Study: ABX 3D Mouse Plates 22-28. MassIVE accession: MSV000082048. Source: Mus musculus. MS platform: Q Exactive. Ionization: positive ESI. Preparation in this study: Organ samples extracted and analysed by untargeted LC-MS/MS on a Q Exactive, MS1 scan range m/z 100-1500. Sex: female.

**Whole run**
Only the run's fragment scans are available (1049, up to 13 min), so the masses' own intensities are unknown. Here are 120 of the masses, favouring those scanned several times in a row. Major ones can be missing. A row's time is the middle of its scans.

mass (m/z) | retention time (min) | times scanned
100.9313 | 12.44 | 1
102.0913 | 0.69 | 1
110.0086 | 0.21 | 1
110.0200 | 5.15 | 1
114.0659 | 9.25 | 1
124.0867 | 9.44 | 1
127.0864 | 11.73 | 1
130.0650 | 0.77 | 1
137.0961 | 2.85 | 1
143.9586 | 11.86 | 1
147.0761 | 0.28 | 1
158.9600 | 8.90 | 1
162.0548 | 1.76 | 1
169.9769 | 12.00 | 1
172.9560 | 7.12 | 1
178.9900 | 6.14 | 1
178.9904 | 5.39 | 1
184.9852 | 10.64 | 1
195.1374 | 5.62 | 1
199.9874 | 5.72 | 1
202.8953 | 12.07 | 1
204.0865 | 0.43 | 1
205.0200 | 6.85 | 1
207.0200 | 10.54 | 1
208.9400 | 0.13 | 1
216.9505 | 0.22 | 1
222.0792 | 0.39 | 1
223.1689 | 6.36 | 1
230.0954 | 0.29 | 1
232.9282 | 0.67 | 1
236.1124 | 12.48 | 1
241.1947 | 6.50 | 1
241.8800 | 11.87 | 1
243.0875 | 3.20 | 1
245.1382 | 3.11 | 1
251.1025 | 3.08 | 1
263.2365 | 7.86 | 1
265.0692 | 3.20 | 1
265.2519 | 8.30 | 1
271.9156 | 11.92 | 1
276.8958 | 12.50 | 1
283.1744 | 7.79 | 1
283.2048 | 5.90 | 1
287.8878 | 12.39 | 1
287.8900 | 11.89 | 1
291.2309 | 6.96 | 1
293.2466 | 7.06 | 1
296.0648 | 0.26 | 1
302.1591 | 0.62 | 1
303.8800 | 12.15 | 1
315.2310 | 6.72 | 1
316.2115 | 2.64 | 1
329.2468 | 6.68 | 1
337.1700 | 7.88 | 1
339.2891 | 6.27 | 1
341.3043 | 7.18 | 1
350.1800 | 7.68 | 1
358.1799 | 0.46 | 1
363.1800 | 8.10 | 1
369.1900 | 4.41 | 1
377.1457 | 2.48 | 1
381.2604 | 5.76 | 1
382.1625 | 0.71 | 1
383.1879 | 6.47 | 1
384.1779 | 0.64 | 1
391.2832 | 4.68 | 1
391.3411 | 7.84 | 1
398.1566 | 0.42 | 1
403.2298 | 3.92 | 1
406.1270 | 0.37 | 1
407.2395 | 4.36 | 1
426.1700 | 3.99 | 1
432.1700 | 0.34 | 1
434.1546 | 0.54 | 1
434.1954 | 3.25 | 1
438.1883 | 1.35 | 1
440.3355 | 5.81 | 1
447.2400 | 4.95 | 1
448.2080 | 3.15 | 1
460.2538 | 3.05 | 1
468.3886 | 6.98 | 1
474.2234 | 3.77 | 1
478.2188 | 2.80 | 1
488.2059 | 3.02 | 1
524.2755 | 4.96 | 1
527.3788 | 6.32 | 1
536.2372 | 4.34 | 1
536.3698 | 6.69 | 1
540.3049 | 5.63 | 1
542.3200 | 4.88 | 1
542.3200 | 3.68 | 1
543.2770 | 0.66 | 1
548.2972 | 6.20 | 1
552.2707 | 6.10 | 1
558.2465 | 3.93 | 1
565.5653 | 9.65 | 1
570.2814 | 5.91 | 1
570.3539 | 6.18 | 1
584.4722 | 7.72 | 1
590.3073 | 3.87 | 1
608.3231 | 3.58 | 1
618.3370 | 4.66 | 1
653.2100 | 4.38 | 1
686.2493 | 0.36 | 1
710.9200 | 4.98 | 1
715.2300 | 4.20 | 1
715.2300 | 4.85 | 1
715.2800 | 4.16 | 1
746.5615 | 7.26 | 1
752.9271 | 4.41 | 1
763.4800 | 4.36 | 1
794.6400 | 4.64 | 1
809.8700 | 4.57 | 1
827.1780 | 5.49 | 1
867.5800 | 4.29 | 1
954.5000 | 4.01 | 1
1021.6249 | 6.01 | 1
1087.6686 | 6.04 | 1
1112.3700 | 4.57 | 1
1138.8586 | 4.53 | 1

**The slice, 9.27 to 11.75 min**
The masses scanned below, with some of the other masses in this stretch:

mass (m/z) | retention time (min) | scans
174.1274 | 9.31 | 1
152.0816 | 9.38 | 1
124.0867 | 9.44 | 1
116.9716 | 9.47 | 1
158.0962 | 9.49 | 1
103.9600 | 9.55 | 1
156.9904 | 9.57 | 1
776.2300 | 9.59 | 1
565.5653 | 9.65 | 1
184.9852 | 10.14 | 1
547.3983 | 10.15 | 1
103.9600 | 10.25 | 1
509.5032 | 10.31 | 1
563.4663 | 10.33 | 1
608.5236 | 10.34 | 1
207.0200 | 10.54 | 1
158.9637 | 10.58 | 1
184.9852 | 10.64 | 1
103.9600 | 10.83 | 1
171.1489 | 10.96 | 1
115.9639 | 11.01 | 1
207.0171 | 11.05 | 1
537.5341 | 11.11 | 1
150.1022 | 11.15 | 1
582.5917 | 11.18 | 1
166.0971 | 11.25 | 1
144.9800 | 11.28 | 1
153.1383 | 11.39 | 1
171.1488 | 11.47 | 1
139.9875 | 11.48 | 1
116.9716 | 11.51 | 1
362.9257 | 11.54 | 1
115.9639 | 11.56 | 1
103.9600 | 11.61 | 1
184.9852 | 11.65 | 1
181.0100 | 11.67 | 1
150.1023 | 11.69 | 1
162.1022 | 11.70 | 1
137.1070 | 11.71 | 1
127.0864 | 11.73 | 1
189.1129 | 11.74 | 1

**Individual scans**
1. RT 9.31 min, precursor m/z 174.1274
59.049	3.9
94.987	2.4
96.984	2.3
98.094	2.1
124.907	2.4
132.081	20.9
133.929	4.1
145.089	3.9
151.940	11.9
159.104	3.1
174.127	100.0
Ion formula C12H16N+; adduct and structure open.
Assigned peaks: 132.081 = C9H10N+ loss of C3H6; 145.089 = C10H11N+•; 159.104 = C11H13N+•; 174.127 = precursor

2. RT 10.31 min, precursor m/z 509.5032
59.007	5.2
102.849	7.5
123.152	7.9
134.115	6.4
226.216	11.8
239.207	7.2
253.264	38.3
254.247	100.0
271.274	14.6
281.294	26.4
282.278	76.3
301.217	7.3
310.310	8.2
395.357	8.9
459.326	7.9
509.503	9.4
Ion C32H65N2O2+, likely [M+H]+ of C32H64N2O2; structure open.
Assigned peaks: 226.216 = C14H28NO+; 253.264 = C16H33N2+; 254.247 = C16H32NO+; 271.274 = C16H35N2O+; 281.294 = C18H37N2+; 282.278 = C18H36NO+; 310.310 = C20H40NO+; 509.503 = precursor
Possible structures for C32H64N2O2 [M+H]+ (probability): N-[2-(tetradecanoylamino)ethyl]hexadecanamide, CCCCCCCCCCCCCCCC(=O)NCCNC(=O)CCCCCCCCCCCCC 0.50; other 0.50

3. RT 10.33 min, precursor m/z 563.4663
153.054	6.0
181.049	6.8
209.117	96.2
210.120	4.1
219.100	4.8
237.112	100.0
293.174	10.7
Ion C35H63O5+, likely [M+H]+ of C35H62O5; structure open.
Assigned peaks: 153.054 = C8H9O3+; 181.049 = C9H9O4+; 209.117 = C12H17O3+; 219.100 = C13H15O3+; 237.112 = C13H17O4+; 293.174 = C17H25O4+

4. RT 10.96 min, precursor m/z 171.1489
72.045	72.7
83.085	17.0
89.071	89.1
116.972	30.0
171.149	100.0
Ion C9H19N2O+, likely [M+H]+ of C9H18N2O; structure open.
Assigned peaks: 72.045 = C3H6NO+ loss of C6H13N; 83.085 = C6H11+ loss of C3H8N2O; 89.071 = C3H9N2O+ loss of C6H10; 171.149 = precursor
Possible structures for C9H18N2O [M+H]+ (probability): 3-Cyclohexyl-1,1-dimethylurea, CN(C)C(=O)NC1CCCCC1 0.24; 3-(cyclohexylamino)propanamide, NC(=O)CCNC1CCCCC1 0.03; other 0.73

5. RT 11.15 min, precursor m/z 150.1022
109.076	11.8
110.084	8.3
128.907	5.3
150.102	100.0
Ion formula C8H12N3+; adduct and structure open.
Assigned peaks: 109.076 = C6H9N2+ loss of C2H3N; 150.102 = precursor

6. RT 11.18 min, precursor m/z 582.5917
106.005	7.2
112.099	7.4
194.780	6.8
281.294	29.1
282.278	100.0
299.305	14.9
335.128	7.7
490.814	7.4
Ion formula probably C36H76N3O2+.
Assigned peaks: 281.294 = C18H37N2+; 282.278 = C18H36NO+; 299.305 = C18H39N2O+
Possible structures for C36H72N2O2 [M+NH4]+ (probability): N-[2-(hexadecanoylamino)ethyl]octadecanamide, CCCCCCCCCCCCCCCCCC(=O)NCCNC(=O)CCCCCCCCCCCCCCC 0.43; other 0.57

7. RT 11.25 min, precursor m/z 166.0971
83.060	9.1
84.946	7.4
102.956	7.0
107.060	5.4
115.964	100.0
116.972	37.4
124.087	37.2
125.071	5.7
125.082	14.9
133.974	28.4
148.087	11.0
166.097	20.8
Ion formula C8H12N3O+; adduct and structure open. A better scan would help confirm this. Much of the strong signal is not assigned to this ion.

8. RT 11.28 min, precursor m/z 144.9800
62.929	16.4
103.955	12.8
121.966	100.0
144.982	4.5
Likely inorganic or metal-containing ion. A better scan would help confirm this.

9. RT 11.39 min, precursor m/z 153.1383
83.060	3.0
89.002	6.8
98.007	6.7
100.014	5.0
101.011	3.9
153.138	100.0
Ion formula probably C9H17N2+.

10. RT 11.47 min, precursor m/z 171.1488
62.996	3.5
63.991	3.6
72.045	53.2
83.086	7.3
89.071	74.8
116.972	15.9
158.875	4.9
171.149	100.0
Ion C9H19N2O+, likely [M+H]+ of C9H18N2O; structure open.
Assigned peaks: 72.045 = C3H6NO+ loss of C6H13N; 83.086 = C6H11+ loss of C3H8N2O; 89.071 = C3H9N2O+ loss of C6H10; 171.149 = precursor
Possible structures for C9H18N2O [M+H]+ (probability): 3-Cyclohexyl-1,1-dimethylurea, CN(C)C(=O)NC1CCCCC1 0.42; other 0.58

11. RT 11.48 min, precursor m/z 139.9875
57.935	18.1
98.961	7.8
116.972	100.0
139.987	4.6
Likely inorganic or metal-containing ion.

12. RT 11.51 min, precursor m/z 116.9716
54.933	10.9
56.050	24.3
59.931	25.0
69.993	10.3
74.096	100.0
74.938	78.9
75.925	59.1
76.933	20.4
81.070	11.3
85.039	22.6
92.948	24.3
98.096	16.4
Likely inorganic or metal-containing ion.

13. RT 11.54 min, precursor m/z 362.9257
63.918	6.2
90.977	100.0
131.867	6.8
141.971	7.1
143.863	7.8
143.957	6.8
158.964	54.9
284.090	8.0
Likely salt cluster ion.

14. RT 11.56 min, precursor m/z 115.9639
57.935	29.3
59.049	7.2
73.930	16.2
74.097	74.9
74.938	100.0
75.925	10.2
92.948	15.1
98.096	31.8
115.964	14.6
Likely inorganic or metal-containing ion.

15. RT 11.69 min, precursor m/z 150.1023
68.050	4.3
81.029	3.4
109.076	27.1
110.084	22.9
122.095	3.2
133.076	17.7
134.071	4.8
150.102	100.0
Ion formula C8H12N3+; adduct and structure open.
Assigned peaks: 68.050 = C4H6N+ loss of C4H6N2; 109.076 = C6H9N2+ loss of C2H3N; 133.076 = C8H9N2+ loss of NH3; 134.071 = C7H8N3+ loss of CH4; 150.102 = precursor

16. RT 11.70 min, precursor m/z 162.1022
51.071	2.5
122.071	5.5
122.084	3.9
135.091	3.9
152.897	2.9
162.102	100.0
Ion C9H12N3+, likely [M+H]+ of C9H11N3; structure open.
Assigned peaks: 122.071 = C6H8N3+ loss of C3H4; 122.084 = C7H10N2+•; 135.091 = C8H11N2+ loss of HCN; 162.102 = precursor
Possible structures (probability): 2-[(4,6-dimethyl-2-pyridinyl)amino]acetonitrile, Cc1cc(C)nc(NCC#N)c1 as [M+H]+ 0.16; 6-prop-1-en-2-yl-5,7-dihydropyrrolo[3,4-b]pyrazine, C=C(C)N1Cc2nccnc2C1 as [M+H]+ 0.07; N-but-3-ynyl-3-methylpyrazin-2-amine, C#CCCNc1nccnc1C as [M+H]+ 0.04; 4,5,7-trimethylpyrazolo[1,5-a]pyrimidin-4-ium, Cc1cc(C)[n+](C)c2ccnn12 as [M]+ 0.03; other 0.70

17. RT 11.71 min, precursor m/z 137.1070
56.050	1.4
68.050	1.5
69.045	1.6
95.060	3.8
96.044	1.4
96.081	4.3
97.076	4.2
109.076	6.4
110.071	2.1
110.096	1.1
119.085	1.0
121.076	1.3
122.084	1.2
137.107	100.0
Ion formula C8H13N2+; adduct and structure open.
Assigned peaks: 56.050 = C3H6N+ loss of C5H7N; 68.050 = C4H6N+ loss of C4H7N; 69.045 = C3H5N2+ loss of C5H8; 95.060 = C5H7N2+ loss of C3H6; 96.081 = C6H10N+ loss of C2H3N; 97.076 = C5H9N2+ loss of C3H4; 109.076 = C6H9N2+ loss of C2H4; 110.096 = C7H12N+ loss of HCN; 121.076 = C7H9N2+ loss of CH4; 122.084 = C7H10N2+•; 137.107 = precursor

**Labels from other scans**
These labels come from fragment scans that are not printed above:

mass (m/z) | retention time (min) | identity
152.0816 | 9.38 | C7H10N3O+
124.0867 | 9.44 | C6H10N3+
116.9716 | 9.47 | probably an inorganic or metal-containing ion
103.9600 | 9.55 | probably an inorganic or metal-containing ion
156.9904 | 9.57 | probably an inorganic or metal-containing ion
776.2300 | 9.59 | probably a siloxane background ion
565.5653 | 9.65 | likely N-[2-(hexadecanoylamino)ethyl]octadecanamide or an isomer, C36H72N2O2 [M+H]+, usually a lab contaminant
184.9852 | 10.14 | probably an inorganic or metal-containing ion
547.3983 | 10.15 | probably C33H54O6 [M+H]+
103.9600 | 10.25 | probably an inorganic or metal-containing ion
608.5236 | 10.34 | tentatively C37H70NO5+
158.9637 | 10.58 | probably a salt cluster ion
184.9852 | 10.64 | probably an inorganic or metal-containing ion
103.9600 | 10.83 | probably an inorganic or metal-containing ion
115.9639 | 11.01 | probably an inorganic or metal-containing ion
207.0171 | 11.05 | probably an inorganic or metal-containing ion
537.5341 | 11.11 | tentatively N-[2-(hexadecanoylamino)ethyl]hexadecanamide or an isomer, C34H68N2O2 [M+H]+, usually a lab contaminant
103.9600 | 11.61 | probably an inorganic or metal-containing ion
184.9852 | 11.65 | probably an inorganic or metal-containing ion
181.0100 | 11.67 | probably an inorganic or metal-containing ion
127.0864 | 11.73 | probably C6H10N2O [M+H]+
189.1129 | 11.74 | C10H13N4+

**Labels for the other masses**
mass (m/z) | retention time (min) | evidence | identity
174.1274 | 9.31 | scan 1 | C12H16N+
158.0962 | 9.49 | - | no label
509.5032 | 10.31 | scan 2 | probably C32H64N2O2 [M+H]+
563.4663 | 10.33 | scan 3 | probably C35H62O5 [M+H]+
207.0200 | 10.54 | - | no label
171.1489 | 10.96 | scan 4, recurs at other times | probably C9H18N2O [M+H]+ (perhaps background, or a peak's tail)
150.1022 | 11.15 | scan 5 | C8H12N3+
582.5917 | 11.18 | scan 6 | tentatively C36H76N3O2+
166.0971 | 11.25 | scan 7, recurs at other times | probably C8H12N3O+ (the spectrum may be mixed) (perhaps background, or a peak's tail)
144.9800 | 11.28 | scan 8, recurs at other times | probably an inorganic or metal-containing ion (perhaps background, or a peak's tail)
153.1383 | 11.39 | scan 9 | tentatively C9H17N2+
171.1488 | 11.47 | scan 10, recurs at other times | probably C9H18N2O [M+H]+ (perhaps background, or a peak's tail)
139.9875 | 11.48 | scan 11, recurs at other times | probably an inorganic or metal-containing ion (perhaps background, or a peak's tail)
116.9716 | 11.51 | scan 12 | probably an inorganic or metal-containing ion
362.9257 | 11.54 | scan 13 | probably a salt cluster ion
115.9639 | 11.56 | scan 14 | probably an inorganic or metal-containing ion
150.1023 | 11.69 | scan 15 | C8H12N3+
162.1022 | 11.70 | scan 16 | probably C9H11N3 [M+H]+
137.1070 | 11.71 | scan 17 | C8H13N2+